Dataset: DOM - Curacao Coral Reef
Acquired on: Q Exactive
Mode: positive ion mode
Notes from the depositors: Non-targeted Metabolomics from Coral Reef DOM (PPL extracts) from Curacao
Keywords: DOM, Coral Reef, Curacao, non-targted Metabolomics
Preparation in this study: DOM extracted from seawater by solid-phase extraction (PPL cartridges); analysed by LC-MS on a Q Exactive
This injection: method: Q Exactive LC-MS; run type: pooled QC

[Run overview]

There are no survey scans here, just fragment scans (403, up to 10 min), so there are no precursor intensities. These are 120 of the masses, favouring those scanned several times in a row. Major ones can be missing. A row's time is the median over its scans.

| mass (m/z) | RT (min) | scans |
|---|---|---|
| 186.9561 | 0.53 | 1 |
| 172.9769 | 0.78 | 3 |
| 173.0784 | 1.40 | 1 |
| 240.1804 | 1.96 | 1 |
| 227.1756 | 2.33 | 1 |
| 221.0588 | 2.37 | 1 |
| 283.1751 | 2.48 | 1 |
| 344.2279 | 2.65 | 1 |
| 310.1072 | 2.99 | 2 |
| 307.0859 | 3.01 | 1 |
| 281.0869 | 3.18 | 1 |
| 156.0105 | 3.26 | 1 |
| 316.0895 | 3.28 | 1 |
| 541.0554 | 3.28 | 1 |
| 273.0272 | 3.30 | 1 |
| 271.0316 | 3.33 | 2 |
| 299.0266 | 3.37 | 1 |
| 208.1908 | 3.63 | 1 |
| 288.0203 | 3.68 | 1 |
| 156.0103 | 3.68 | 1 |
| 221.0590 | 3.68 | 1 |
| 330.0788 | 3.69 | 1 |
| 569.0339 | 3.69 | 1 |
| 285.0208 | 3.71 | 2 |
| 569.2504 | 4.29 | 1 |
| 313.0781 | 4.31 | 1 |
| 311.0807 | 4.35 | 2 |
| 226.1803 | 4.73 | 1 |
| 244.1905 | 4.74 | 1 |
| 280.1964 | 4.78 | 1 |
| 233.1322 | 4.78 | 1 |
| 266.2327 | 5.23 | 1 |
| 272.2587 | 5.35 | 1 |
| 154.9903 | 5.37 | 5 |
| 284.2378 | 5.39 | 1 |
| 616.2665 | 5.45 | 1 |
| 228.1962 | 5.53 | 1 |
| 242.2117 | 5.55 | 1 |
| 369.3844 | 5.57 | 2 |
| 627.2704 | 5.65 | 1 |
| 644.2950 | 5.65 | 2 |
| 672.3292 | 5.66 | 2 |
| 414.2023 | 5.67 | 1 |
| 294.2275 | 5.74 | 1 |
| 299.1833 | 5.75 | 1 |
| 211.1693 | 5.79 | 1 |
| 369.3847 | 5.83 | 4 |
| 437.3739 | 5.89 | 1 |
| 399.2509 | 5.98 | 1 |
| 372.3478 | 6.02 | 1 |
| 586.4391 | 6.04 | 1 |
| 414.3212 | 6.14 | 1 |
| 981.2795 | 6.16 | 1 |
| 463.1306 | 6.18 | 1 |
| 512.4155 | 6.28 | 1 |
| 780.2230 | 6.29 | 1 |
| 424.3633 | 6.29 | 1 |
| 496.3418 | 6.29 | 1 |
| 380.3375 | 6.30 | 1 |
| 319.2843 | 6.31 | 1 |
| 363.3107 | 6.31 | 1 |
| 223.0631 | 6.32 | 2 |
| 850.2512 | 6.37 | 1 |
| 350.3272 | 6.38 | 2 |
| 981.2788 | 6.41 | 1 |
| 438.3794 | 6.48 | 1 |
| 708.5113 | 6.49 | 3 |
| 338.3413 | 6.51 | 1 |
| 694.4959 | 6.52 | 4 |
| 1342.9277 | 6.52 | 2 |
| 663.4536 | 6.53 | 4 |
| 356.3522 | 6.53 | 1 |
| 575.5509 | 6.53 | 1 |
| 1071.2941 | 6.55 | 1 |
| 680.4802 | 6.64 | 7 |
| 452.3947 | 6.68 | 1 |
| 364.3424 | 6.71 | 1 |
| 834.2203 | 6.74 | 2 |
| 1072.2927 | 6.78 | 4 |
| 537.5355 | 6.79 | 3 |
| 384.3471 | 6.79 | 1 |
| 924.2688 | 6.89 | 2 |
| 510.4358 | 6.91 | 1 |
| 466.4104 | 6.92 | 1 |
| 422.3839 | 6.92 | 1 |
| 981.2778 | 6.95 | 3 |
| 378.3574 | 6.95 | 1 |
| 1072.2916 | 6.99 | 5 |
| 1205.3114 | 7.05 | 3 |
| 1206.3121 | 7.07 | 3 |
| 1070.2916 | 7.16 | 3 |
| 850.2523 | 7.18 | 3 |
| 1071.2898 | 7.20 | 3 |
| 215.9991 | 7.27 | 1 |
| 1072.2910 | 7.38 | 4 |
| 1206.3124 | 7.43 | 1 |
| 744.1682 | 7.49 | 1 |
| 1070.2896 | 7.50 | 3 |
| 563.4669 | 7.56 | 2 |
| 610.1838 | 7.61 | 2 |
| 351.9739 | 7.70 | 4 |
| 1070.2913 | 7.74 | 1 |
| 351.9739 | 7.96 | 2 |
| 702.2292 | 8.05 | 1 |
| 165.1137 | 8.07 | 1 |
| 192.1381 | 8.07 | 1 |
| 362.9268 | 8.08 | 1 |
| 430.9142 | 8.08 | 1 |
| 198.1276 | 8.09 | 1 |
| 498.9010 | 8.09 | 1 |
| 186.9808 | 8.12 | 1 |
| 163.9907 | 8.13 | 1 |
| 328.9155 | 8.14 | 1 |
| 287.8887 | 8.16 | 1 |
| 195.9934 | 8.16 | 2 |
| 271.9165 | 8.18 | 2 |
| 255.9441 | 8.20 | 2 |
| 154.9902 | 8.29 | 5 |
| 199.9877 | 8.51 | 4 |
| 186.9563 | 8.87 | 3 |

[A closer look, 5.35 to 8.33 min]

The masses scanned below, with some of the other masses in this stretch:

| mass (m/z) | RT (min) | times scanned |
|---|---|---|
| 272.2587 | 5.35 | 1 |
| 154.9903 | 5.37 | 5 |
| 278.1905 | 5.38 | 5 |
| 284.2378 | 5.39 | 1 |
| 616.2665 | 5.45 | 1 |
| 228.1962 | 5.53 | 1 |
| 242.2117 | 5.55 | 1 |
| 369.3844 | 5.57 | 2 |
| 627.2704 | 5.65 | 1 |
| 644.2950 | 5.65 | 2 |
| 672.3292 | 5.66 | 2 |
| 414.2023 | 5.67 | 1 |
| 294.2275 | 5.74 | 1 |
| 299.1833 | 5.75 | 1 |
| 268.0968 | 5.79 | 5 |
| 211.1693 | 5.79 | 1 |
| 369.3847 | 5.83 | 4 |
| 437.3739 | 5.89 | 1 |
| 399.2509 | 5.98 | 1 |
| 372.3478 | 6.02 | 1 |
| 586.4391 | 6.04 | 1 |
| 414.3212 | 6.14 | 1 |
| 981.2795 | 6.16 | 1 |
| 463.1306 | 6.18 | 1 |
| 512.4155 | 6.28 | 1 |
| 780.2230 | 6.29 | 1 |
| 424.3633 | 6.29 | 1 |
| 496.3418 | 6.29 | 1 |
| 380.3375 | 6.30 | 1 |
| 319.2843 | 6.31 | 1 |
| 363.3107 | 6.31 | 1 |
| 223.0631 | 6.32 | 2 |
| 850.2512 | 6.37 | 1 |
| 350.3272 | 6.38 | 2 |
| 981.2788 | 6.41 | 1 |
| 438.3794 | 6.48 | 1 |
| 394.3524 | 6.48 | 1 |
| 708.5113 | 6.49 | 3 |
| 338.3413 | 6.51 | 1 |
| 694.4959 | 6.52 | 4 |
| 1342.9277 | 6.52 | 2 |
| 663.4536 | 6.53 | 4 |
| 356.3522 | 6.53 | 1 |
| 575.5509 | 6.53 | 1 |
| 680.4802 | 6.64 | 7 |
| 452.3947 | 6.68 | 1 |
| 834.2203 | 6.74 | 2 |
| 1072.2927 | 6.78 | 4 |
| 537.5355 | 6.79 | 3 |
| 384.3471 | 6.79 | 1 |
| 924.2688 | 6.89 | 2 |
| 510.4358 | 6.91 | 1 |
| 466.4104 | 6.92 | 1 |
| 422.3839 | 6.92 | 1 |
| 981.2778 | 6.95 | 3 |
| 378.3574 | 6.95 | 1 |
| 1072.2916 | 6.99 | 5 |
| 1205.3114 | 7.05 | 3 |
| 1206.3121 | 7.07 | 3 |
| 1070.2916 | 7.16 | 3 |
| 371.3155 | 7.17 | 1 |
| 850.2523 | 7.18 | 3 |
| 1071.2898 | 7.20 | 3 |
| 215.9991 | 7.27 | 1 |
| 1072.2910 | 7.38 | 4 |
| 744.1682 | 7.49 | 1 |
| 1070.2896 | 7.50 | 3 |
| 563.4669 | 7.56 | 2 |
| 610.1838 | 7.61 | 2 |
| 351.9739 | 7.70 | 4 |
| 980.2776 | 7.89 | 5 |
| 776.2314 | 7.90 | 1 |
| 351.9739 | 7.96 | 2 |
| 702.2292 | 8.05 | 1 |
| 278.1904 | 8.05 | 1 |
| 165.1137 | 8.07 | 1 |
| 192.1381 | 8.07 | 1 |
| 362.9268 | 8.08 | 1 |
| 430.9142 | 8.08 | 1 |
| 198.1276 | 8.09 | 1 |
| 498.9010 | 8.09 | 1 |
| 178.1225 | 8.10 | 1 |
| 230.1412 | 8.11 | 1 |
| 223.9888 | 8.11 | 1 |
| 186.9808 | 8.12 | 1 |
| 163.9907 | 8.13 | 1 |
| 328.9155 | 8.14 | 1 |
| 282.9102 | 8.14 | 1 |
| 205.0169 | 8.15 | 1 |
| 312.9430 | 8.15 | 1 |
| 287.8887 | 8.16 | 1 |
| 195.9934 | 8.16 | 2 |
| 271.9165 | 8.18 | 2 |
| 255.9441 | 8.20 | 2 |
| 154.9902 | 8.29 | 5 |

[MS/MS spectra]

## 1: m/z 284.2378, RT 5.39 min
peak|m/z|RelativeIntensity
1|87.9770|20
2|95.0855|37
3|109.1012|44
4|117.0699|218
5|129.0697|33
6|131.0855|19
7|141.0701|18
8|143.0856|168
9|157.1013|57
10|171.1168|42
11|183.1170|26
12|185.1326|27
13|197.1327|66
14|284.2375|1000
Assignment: Composition C20H30N+; not identified further.
Fragment ions:
m/z 95.0855 C7H11+ loss of C13H19N
m/z 109.1012 C8H13+ loss of C12H17N
m/z 117.0699 C9H9+ loss of C11H21N
m/z 129.0697 C10H9+ loss of C10H21N
m/z 131.0855 C10H11+ loss of C10H19N
m/z 141.0701 C11H9+ loss of C9H21N
m/z 143.0856 C11H11+ loss of C9H19N
m/z 157.1013 C12H13+ loss of C8H17N
m/z 171.1168 C13H15+ loss of C7H15N
m/z 183.1170 C14H15+ loss of C6H15N
m/z 185.1326 C14H17+ loss of C6H13N
m/z 197.1327 C15H17+ loss of C5H13N
m/z 284.2375 precursor

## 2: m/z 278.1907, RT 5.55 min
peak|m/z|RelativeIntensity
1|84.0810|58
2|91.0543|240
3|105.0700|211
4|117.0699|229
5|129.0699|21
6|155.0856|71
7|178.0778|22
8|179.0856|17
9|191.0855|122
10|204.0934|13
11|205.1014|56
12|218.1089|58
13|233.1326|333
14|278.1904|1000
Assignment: C20H23N, seen as [M+H]+. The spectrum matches Amitriptyline, CN(C)CCC=C1c2ccccc2CCc2ccccc21 (MSI level 2). (Dibenzocycloheptenes).
Fragment ions:
m/z 84.0810 C5H10N+ loss of C15H14
m/z 91.0543 C7H7+ benzyl/tropylium
m/z 105.0700 C8H9+ loss of C12H15N
m/z 117.0699 C9H9+ loss of C11H15N
m/z 129.0699 C10H9+ loss of C10H15N
m/z 155.0856 C12H11+ loss of C8H13N
m/z 179.0856 C14H11+ loss of C6H13N
m/z 191.0855 C15H11+ loss of C5H13N
m/z 205.1014 C16H13+ (*C=C1c2ccccc2CCc2ccccc21)
m/z 218.1089 C17H14+•
m/z 233.1326 C18H17+ loss of C2H7N
m/z 278.1904 precursor

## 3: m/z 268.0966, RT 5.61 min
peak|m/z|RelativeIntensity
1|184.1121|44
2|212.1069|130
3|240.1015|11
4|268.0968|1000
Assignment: Composition C16H14NO3+; not identified further. Likely class: Coumarins and derivatives.
Fragment ions:
m/z 184.1121 C13H14N+ loss of C3O3
m/z 212.1069 C14H14NO+ loss of C2O2
m/z 240.1015 C15H14NO2+ loss of CO
m/z 268.0968 precursor

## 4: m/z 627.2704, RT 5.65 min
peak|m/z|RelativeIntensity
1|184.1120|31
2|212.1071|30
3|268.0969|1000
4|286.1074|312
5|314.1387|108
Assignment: Composition C36H39N2O8+; not identified further. Likely class: Coumarins and derivatives.
Fragment ions:
m/z 268.0969 C16H14NO3+
m/z 286.1074 C16H16NO4+
m/z 314.1387 C18H20NO4+

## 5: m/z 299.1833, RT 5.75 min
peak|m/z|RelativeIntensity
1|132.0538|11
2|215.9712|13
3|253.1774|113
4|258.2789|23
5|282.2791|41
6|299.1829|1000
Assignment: C14H28NaO5+; most likely C14H28O5 as [M+Na]+. No structure assigned. This ion alone may not settle the call.
Fragment ions:
m/z 253.1774 C13H26NaO3+ loss of CH2O2
m/z 299.1829 precursor

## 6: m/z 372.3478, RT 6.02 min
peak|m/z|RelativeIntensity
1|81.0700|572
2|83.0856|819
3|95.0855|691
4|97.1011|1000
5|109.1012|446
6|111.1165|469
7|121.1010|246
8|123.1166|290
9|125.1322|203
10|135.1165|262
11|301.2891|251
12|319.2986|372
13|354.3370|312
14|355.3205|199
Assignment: Composition C22H46NO3+; not identified further.
Fragment ions:
m/z 81.0700 C6H9+
m/z 83.0856 C6H11+
m/z 95.0855 C7H11+
m/z 97.1011 C7H13+
m/z 109.1012 C8H13+
m/z 111.1165 C8H15+
m/z 121.1010 C9H13+
m/z 123.1166 C9H15+
m/z 125.1322 C9H17+
m/z 135.1165 C10H15+
m/z 301.2891 C22H37+
m/z 319.2986 C22H39O+ loss of 2 H2O + NH3
m/z 354.3370 C22H44NO2+ loss of H2O
m/z 355.3205 C22H43O3+ loss of NH3

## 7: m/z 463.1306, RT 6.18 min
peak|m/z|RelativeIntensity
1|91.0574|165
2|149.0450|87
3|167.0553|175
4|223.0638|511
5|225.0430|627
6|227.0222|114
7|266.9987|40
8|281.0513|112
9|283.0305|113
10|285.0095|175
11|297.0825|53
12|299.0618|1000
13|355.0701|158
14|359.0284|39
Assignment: C23H25F3N2O5S, [M+H-2H2O]+, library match (level 2). SMILES CC1CN(c2ccc(OC(F)(F)F)cc2)CC(C)N1S(=O)(=O)c1cccc2c1CC(C(=O)O)C2.
Fragment ions:
m/z 91.0574 C4H11S+
m/z 281.0513 C16H7F2N2O+ loss of C7H15FO2S
m/z 299.0618 C16H9F2N2O2+ loss of C7H13FOS
m/z 359.0284 C17H9F2N2O3S+ loss of C6H13F

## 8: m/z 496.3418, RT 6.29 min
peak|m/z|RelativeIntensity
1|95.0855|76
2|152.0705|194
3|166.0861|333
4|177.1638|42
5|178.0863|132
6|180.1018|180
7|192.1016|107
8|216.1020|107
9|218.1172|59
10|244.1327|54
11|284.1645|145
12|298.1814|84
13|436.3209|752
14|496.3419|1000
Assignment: Composition C31H46NO4+; not identified further.
Fragment ions:
m/z 95.0855 C7H11+
m/z 152.0705 C8H10NO2+
m/z 166.0861 C9H12NO2+
m/z 177.1638 C13H21+
m/z 178.0863 C10H12NO2+
m/z 180.1018 C10H14NO2+
m/z 192.1016 C11H14NO2+
m/z 216.1020 C13H14NO2+
m/z 218.1172 C13H16NO2+
m/z 244.1327 C15H18NO2+
m/z 284.1645 C18H22NO2+
m/z 298.1814 C19H24NO2+ loss of C12H22O2
m/z 436.3209 C29H42NO2+ loss of C2H4O2
m/z 496.3419 precursor

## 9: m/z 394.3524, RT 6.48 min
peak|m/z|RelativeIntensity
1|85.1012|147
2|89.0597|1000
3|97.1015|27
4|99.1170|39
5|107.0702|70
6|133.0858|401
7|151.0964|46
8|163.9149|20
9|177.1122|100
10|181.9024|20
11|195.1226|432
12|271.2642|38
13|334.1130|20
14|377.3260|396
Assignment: C21H48NO5+; most likely C21H44O5 as [M+NH4]+. No structure assigned. Likely class: Organooxygen compounds.
Fragment ions:
m/z 85.1012 C6H13+
m/z 107.0702 C4H11O3+
m/z 151.0964 C6H15O4+
m/z 195.1226 C8H19O5+ loss of C13H29N
m/z 377.3260 C21H45O5+ loss of NH3
Structure candidates for C21H44O5 [M+NH4]+, most likely first:
13% 2-[2-[2-(2-tridecoxyethoxy)ethoxy]ethoxy]ethanol, CCCCCCCCCCCCCOCCOCCOCCOCCO
6% 2-[2-[2-(2-tridecan-7-yloxyethoxy)ethoxy]ethoxy]ethanol, CCCCCCC(CCCCCC)OCCOCCOCCOCCO
4% CCCCCCCCCCCC(C)OCCOCCOCCOCCO (in silico)
77% something else

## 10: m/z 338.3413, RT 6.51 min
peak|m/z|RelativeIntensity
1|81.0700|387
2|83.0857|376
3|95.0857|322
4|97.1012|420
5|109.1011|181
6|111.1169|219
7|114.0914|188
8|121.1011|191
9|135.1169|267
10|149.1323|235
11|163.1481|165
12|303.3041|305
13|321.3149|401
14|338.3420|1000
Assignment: Composition C22H44NO+; not identified further. Likely class: Fatty Acyls.
Fragment ions:
m/z 81.0700 C6H9+
m/z 83.0857 C6H11+
m/z 95.0857 C7H11+
m/z 97.1012 C7H13+
m/z 109.1011 C8H13+
m/z 111.1169 C8H15+
m/z 114.0914 C6H12NO+
m/z 121.1011 C9H13+
m/z 135.1169 C10H15+
m/z 149.1323 C11H17+
m/z 163.1481 C12H19+
m/z 303.3041 C22H39+ loss of H2O + NH3
m/z 321.3149 C22H41O+ loss of NH3
m/z 338.3420 precursor

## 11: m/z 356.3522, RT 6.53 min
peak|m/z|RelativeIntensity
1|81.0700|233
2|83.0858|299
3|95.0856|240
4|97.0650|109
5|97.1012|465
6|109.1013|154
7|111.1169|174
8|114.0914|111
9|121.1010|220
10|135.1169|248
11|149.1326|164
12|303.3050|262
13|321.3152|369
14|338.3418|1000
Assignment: Composition C22H46NO2+; not identified further. Likely class: Fatty Acyls.
Fragment ions:
m/z 81.0700 C6H9+
m/z 83.0858 C6H11+
m/z 95.0856 C7H11+
m/z 97.0650 C6H9O+
m/z 97.1012 C7H13+
m/z 109.1013 C8H13+
m/z 111.1169 C8H15+
m/z 114.0914 C6H12NO+
m/z 121.1010 C9H13+
m/z 135.1169 C10H15+
m/z 149.1326 C11H17+
m/z 303.3050 C22H39+ loss of 2 H2O + NH3
m/z 321.3152 C22H41O+ loss of H2O + NH3
m/z 338.3418 C22H44NO+ loss of H2O

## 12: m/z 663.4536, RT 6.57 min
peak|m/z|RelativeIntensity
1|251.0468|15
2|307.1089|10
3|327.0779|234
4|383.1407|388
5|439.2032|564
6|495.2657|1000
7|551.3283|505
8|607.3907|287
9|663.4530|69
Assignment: [M+H]+, C42H63O4P, CC(C)(C)c1ccc(OP(=O)(Oc2ccc(C(C)(C)C)cc2C(C)(C)C)Oc2ccc(C(C)(C)C)cc2C(C)(C)C)c(C(C)(C)C)c1, Tris(2,4-di-tert-butylphenyl)phosphate [level 2]. (Organic acids and derivatives / Organic phosphoric acids and derivatives).
Fragment ions:
m/z 383.1407 C22H24O4P+
m/z 439.2032 C26H32O4P+
m/z 495.2657 C30H40O4P+ loss of C12H24
m/z 551.3283 C34H48O4P+ loss of C8H16
m/z 607.3907 C38H56O4P+ loss of C4H8
m/z 663.4530 precursor

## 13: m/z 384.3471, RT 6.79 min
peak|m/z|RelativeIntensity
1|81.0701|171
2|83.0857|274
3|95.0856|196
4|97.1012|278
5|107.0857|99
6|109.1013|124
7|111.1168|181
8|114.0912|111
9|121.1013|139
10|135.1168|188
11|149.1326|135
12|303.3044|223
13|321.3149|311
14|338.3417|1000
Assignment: C23H46NO3+; most likely C23H45NO3 as [M+H]+. No structure assigned.
Fragment ions:
m/z 81.0701 C6H9+
m/z 83.0857 C6H11+
m/z 95.0856 C7H11+
m/z 97.1012 C7H13+
m/z 107.0857 C8H11+
m/z 109.1013 C8H13+
m/z 111.1168 C8H15+
m/z 114.0912 C6H12NO+
m/z 121.1013 C9H13+
m/z 135.1168 C10H15+
m/z 149.1326 C11H17+
m/z 303.3044 C22H39+
m/z 321.3149 C22H41O+ loss of CH5NO2
m/z 338.3417 C22H44NO+ loss of CH2O2
Structure candidates for C23H45NO3 [M+H]+, most likely first:
14% 23-amino-23-oxotricosanoic acid, NC(=O)CCCCCCCCCCCCCCCCCCCCCC(=O)O
86% something else

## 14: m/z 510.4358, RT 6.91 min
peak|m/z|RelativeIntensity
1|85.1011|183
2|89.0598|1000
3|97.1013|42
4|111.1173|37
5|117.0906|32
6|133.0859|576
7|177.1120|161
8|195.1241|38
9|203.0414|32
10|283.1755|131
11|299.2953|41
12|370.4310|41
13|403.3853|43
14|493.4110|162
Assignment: C27H60NO7+; most likely C27H56O7 as [M+NH4]+. No structure assigned. Likely class: Organooxygen compounds.
Fragment ions:
m/z 85.1011 C6H13+
m/z 97.1013 C7H13+
m/z 283.1755 C12H27O7+
m/z 493.4110 C27H57O7+ loss of NH3
Structure candidates for C27H56O7 [M+NH4]+, most likely first:
50% CCCCCCCCCCCCCCCOCCOCCOCCOCCOCCOCCO
50% something else

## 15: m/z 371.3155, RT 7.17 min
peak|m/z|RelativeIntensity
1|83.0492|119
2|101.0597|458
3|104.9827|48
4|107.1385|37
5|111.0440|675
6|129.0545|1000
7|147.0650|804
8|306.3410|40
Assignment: C22H42O4, [M+H]+: Di(2-ethylhexyl) adipate or an isomer (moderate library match). CCCCC(CC)COC(=O)CCCCC(=O)OCC(CC)CCCC. Compound class: Lipids and lipid-like molecules > Fatty Acyls.
Fragment ions:
m/z 83.0492 C5H7O+
m/z 101.0597 C5H9O2+
m/z 111.0440 C6H7O2+
m/z 129.0545 C6H9O3+
m/z 147.0650 C6H11O4+

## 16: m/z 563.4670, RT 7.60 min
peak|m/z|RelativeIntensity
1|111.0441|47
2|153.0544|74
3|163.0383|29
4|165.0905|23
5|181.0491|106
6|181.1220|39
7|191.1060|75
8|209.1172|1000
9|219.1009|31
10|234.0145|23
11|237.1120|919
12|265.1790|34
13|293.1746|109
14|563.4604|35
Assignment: Composition C35H63O5+; not identified further.
Fragment ions:
m/z 111.0441 C6H7O2+
m/z 153.0544 C8H9O3+
m/z 181.0491 C9H9O4+
m/z 191.1060 C12H15O2+
m/z 209.1172 C12H17O3+
m/z 237.1120 C13H17O4+
m/z 293.1746 C17H25O4+
m/z 563.4604 precursor

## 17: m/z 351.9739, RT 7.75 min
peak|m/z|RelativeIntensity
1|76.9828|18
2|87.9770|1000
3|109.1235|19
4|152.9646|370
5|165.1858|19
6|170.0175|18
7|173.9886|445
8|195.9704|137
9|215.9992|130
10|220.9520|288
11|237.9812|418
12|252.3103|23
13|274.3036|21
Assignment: Reads as inorganic or metal-containing ion.

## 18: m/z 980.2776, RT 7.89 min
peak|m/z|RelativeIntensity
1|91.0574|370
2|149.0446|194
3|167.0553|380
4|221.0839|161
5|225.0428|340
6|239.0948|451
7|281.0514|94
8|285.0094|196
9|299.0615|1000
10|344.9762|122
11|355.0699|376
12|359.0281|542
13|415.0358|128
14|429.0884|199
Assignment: Reads as siloxane background ion.

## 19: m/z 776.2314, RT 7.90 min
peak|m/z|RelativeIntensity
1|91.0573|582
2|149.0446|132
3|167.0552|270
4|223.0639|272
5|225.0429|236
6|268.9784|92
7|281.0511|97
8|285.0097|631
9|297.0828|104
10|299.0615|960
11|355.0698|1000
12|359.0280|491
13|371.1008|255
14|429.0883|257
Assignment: Reads as siloxane background ion.

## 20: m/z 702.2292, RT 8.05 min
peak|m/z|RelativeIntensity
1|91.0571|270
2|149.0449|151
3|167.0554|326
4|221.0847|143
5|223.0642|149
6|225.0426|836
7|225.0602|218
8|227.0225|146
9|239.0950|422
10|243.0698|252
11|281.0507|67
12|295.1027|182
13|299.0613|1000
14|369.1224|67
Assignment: Reads as siloxane background ion.

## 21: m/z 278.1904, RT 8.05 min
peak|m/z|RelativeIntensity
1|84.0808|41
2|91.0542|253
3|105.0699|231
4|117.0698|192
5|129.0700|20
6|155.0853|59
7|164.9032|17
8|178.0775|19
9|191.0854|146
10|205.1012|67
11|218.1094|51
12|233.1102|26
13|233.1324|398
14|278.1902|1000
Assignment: Composition C20H24N+; not identified further. Likely class: Dibenzocycloheptenes.
Fragment ions:
m/z 84.0808 C5H10N+ loss of C15H14
m/z 91.0542 C7H7+ loss of C13H17N
m/z 105.0699 C8H9+ loss of C12H15N
m/z 117.0698 C9H9+ loss of C11H15N
m/z 129.0700 C10H9+ loss of C10H15N
m/z 155.0853 C12H11+ loss of C8H13N
m/z 191.0854 C15H11+ loss of C5H13N
m/z 205.1012 C16H13+ loss of C4H11N
m/z 218.1094 C17H14+•
m/z 233.1324 C18H17+ loss of C2H7N
m/z 278.1902 precursor

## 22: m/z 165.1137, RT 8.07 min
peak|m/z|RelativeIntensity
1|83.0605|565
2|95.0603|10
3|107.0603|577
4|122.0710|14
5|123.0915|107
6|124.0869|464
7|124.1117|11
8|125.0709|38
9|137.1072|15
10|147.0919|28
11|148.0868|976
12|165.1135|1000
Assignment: Composition C8H13N4+; not identified further.
Fragment ions:
m/z 83.0605 C4H7N2+ loss of C4H6N2
m/z 107.0603 C6H7N2+ loss of C2H6N2
m/z 123.0915 C7H11N2+ loss of CH2N2
m/z 124.0869 C6H10N3+ loss of C2H3N
m/z 148.0868 C8H10N3+ loss of NH3
m/z 165.1135 precursor

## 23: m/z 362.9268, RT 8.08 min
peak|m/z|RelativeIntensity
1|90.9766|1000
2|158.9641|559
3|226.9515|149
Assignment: Reads as salt cluster ion.

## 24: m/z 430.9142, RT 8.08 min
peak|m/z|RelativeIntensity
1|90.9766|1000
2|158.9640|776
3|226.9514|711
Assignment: Reads as salt cluster ion.

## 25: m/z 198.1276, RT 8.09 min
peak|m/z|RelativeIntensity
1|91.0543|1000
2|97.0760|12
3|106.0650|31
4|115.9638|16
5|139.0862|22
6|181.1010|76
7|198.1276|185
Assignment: Composition C14H16N+; not identified further. Likely class: Benzene and substituted derivatives.
Fragment ions:
m/z 91.0543 C7H7+ loss of C7H9N
m/z 181.1010 C14H13+ loss of NH3
m/z 198.1276 precursor

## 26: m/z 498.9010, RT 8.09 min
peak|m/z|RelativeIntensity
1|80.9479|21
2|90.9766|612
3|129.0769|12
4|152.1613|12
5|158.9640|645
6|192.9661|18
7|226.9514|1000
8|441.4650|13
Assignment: Reads as salt cluster ion.

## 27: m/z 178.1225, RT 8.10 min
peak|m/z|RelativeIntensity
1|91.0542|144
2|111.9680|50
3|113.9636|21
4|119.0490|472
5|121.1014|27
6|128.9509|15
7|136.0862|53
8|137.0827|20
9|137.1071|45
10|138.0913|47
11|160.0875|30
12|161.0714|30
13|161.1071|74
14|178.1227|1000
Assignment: Composition C11H16NO+; not identified further.
Fragment ions:
m/z 91.0542 C7H7+ loss of C4H9NO
m/z 119.0490 C8H7O+ loss of C3H9N
m/z 121.1014 C9H13+ loss of C2H3NO
m/z 138.0913 C8H12NO+ loss of C3H4
m/z 178.1227 precursor

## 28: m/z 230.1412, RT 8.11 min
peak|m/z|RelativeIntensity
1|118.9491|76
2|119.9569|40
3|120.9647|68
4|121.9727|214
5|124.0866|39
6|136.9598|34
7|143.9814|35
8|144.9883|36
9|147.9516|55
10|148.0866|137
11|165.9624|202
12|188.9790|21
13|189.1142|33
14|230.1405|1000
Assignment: Best ion formula, uncertain: C12H16N5+. This spectrum alone may not be enough to confirm it.

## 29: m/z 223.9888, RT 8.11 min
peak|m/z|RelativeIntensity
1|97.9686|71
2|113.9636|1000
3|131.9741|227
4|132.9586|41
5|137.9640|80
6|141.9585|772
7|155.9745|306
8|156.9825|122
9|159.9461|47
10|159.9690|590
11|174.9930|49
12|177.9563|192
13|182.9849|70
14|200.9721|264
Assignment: Reads as inorganic or metal-containing ion.

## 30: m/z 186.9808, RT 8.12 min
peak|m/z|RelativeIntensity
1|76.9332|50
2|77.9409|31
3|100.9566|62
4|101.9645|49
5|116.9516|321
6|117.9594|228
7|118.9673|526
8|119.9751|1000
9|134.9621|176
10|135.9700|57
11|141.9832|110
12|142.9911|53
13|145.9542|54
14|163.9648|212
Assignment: Reads as inorganic or metal-containing ion.

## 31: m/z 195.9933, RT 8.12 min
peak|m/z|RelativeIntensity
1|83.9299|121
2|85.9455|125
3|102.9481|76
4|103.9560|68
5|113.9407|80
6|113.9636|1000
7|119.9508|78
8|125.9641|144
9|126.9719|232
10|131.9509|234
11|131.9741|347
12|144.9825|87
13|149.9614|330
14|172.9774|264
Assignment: Reads as inorganic or metal-containing ion.

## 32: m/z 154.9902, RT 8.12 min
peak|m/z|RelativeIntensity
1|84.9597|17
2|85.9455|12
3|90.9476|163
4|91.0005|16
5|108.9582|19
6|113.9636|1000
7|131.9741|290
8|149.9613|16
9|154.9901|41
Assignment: Reads as inorganic or metal-containing ion.

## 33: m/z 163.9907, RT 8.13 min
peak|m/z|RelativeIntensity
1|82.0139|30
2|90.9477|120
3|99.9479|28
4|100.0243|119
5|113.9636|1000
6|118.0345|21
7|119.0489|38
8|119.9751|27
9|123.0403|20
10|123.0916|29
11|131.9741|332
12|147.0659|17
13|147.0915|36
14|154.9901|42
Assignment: Reads as inorganic or metal-containing ion.

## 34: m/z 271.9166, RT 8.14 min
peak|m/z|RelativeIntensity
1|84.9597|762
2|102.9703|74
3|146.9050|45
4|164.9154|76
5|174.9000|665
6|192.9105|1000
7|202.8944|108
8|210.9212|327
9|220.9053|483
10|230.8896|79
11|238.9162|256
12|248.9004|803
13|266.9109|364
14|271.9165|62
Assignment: Reads as inorganic or metal-containing ion.

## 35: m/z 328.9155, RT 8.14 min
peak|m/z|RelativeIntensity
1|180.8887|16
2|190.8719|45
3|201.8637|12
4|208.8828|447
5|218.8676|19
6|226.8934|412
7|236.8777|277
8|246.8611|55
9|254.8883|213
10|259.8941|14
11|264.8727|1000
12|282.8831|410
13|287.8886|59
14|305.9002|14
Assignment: Reads as inorganic or metal-containing ion.

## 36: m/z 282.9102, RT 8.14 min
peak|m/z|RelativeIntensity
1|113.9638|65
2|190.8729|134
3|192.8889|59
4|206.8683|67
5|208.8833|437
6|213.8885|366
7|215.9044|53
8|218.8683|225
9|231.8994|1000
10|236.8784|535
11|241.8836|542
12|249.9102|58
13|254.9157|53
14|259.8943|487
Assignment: Reads as inorganic or metal-containing ion.

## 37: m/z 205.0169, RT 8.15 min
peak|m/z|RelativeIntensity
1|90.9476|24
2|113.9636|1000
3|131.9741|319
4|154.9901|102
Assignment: Reads as inorganic or metal-containing ion.

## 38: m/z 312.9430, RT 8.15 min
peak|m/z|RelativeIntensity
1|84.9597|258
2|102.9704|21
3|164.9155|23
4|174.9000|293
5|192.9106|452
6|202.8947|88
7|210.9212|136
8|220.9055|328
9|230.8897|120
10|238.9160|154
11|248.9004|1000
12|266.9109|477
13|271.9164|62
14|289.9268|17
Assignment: Reads as inorganic or metal-containing ion.

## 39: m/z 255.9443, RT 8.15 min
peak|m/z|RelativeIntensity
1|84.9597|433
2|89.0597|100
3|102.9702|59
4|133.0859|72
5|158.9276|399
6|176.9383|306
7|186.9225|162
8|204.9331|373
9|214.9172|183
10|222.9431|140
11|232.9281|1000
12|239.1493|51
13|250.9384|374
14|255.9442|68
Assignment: Reads as inorganic or metal-containing ion.

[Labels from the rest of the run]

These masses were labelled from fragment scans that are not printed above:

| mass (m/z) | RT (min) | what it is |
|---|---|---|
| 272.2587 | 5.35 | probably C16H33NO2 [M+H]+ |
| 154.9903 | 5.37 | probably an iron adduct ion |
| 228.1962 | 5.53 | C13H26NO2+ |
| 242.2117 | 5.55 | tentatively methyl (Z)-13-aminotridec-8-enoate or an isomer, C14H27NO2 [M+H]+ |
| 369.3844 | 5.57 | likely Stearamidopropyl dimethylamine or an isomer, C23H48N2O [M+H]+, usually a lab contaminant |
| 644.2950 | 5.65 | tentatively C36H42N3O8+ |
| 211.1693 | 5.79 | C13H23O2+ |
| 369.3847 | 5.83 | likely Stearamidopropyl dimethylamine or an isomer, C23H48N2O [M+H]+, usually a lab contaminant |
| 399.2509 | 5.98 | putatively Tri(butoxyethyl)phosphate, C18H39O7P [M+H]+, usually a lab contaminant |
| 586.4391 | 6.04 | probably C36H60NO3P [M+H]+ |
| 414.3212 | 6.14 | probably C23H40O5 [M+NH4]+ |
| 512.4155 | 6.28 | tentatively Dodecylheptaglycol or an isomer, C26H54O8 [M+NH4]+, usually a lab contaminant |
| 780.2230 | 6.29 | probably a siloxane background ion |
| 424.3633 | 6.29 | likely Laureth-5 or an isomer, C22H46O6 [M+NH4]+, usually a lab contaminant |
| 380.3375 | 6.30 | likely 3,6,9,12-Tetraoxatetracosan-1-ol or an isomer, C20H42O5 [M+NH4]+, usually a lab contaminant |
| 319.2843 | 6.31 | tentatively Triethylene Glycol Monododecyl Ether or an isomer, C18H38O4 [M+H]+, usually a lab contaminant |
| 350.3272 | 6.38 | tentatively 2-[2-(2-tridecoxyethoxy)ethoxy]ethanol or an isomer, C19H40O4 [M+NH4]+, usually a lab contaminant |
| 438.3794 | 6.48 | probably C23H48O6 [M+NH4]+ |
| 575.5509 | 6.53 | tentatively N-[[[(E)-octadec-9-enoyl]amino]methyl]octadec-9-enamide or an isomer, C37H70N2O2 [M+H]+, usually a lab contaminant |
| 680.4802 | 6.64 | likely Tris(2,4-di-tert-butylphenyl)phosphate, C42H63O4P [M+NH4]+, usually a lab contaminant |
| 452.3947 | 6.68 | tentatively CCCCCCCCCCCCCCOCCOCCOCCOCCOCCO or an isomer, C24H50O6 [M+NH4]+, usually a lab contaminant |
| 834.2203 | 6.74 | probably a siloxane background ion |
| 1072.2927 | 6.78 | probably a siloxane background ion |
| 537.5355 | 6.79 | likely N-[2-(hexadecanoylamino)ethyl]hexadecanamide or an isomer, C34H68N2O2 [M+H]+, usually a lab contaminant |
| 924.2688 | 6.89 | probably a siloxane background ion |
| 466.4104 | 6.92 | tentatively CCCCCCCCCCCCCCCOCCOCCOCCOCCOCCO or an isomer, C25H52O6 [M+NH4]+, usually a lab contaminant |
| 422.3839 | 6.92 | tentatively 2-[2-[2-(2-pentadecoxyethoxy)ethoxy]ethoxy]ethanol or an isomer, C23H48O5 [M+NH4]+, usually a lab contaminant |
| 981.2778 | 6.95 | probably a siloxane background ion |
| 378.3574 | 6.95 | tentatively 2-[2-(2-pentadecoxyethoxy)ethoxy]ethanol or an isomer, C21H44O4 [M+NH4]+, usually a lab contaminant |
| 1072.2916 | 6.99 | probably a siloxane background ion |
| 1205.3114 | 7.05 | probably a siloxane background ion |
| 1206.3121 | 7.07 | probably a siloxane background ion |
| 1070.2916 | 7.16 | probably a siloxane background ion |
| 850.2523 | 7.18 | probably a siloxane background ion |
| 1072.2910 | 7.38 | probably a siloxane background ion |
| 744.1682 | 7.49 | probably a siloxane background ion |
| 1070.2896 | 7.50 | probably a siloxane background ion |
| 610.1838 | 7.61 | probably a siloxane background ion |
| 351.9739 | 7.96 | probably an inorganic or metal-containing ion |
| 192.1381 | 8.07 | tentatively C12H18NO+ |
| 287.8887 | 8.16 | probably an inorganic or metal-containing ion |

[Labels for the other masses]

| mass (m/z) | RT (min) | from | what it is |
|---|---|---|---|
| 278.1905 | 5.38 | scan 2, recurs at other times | putatively Amitriptyline, C20H23N [M+H]+ (perhaps background, or a peak's tail) |
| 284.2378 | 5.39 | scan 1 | C20H30N+ |
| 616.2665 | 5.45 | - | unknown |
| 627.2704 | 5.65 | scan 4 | C36H39N2O8+ |
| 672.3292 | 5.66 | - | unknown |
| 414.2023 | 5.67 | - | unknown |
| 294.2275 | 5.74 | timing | probably [M+NH4]+ of the molecule that gives 299.1833 (C14H28O5) |
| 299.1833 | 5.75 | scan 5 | probably C14H28O5 [M+Na]+ |
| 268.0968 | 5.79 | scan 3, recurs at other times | C16H14NO3+ (perhaps background, or a peak's tail) |
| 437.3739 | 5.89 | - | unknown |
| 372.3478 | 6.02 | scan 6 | C22H46NO3+ |
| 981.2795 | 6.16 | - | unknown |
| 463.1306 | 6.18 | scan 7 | putatively CC1CN(c2ccc(OC(F)(F)F)cc2)CC(C)N1S(=O)(=O)c1cccc2c1CC(C(=O)O)C2, C23H25F3N2O5S [M+H-2H2O]+ |
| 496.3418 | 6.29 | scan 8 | C31H46NO4+ |
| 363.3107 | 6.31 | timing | probably [M+H]+ of the molecule that gives 380.3375 (likely 3,6,9,12-Tetraoxatetracosan-1-ol or an isomer), usually a lab contaminant |
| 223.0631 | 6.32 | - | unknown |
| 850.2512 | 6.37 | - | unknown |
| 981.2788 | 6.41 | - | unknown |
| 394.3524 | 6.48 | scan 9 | probably C21H44O5 [M+NH4]+ |
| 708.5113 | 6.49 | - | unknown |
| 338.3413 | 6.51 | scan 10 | C22H44NO+ |
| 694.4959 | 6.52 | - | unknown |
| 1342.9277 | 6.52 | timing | probably [2M+NH4]+ of the molecule that gives 663.4536 (putatively Tris(2,4-di-tert-butylphenyl)phosphate), usually a lab contaminant |
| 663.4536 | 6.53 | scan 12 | putatively Tris(2,4-di-tert-butylphenyl)phosphate, C42H63O4P [M+H]+, usually a lab contaminant |
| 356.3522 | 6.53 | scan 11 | C22H46NO2+ |
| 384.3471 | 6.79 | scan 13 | probably C23H45NO3 [M+H]+ |
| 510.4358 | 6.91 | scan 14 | probably C27H56O7 [M+NH4]+ |
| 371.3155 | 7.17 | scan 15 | tentatively Di(2-ethylhexyl) adipate or an isomer, C22H42O4 [M+H]+, usually a lab contaminant |
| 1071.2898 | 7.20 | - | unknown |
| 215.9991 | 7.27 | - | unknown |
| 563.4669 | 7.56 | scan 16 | C35H63O5+ |
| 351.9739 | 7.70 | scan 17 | probably an inorganic or metal-containing ion |
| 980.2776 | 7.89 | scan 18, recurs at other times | probably a siloxane background ion (perhaps background, or a peak's tail) |
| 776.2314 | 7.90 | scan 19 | probably a siloxane background ion |
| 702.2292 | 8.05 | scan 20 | probably a siloxane background ion |
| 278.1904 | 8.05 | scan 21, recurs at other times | C20H24N+ (perhaps background, or a peak's tail) |
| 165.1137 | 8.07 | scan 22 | C8H13N4+ |
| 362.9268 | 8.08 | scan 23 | probably a salt cluster ion |
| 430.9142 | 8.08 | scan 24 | probably a salt cluster ion |
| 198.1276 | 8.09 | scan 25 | C14H16N+ |
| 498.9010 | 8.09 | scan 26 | probably a salt cluster ion |
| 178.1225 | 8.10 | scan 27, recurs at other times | C11H16NO+ (perhaps background, or a peak's tail) |
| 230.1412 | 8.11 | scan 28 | tentatively C12H16N5+ |
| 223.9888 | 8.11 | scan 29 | probably an inorganic or metal-containing ion |
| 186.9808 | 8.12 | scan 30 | probably an inorganic or metal-containing ion |
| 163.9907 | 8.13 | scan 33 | probably an inorganic or metal-containing ion |
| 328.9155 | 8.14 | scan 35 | probably an inorganic or metal-containing ion |
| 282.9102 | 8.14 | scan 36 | probably an inorganic or metal-containing ion |
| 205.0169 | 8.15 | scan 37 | probably an inorganic or metal-containing ion |
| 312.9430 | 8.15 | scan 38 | probably an inorganic or metal-containing ion |
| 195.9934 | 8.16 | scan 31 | probably an inorganic or metal-containing ion |
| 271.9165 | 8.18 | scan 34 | probably an inorganic or metal-containing ion |
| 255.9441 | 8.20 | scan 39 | probably an inorganic or metal-containing ion |
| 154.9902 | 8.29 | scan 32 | probably an inorganic or metal-containing ion |

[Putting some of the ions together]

- At 5.75 min, 2 masses probably come from one molecule, C14H28O5: 299.1833 [M+Na]+ and 294.2275 [M+NH4]+.
- At 6.30 min, 2 masses probably come from one molecule, likely 3,6,9,12-Tetraoxatetracosan-1-ol or an isomer (C20H42O5), usually a lab contaminant: 380.3375 [M+NH4]+ and 363.3107 [M+H]+.
- At 6.53 min, 2 masses probably come from one molecule, putatively Tris(2,4-di-tert-butylphenyl)phosphate (C42H63O4P), usually a lab contaminant: 663.4536 [M+H]+ and 1342.9277 [2M+NH4]+.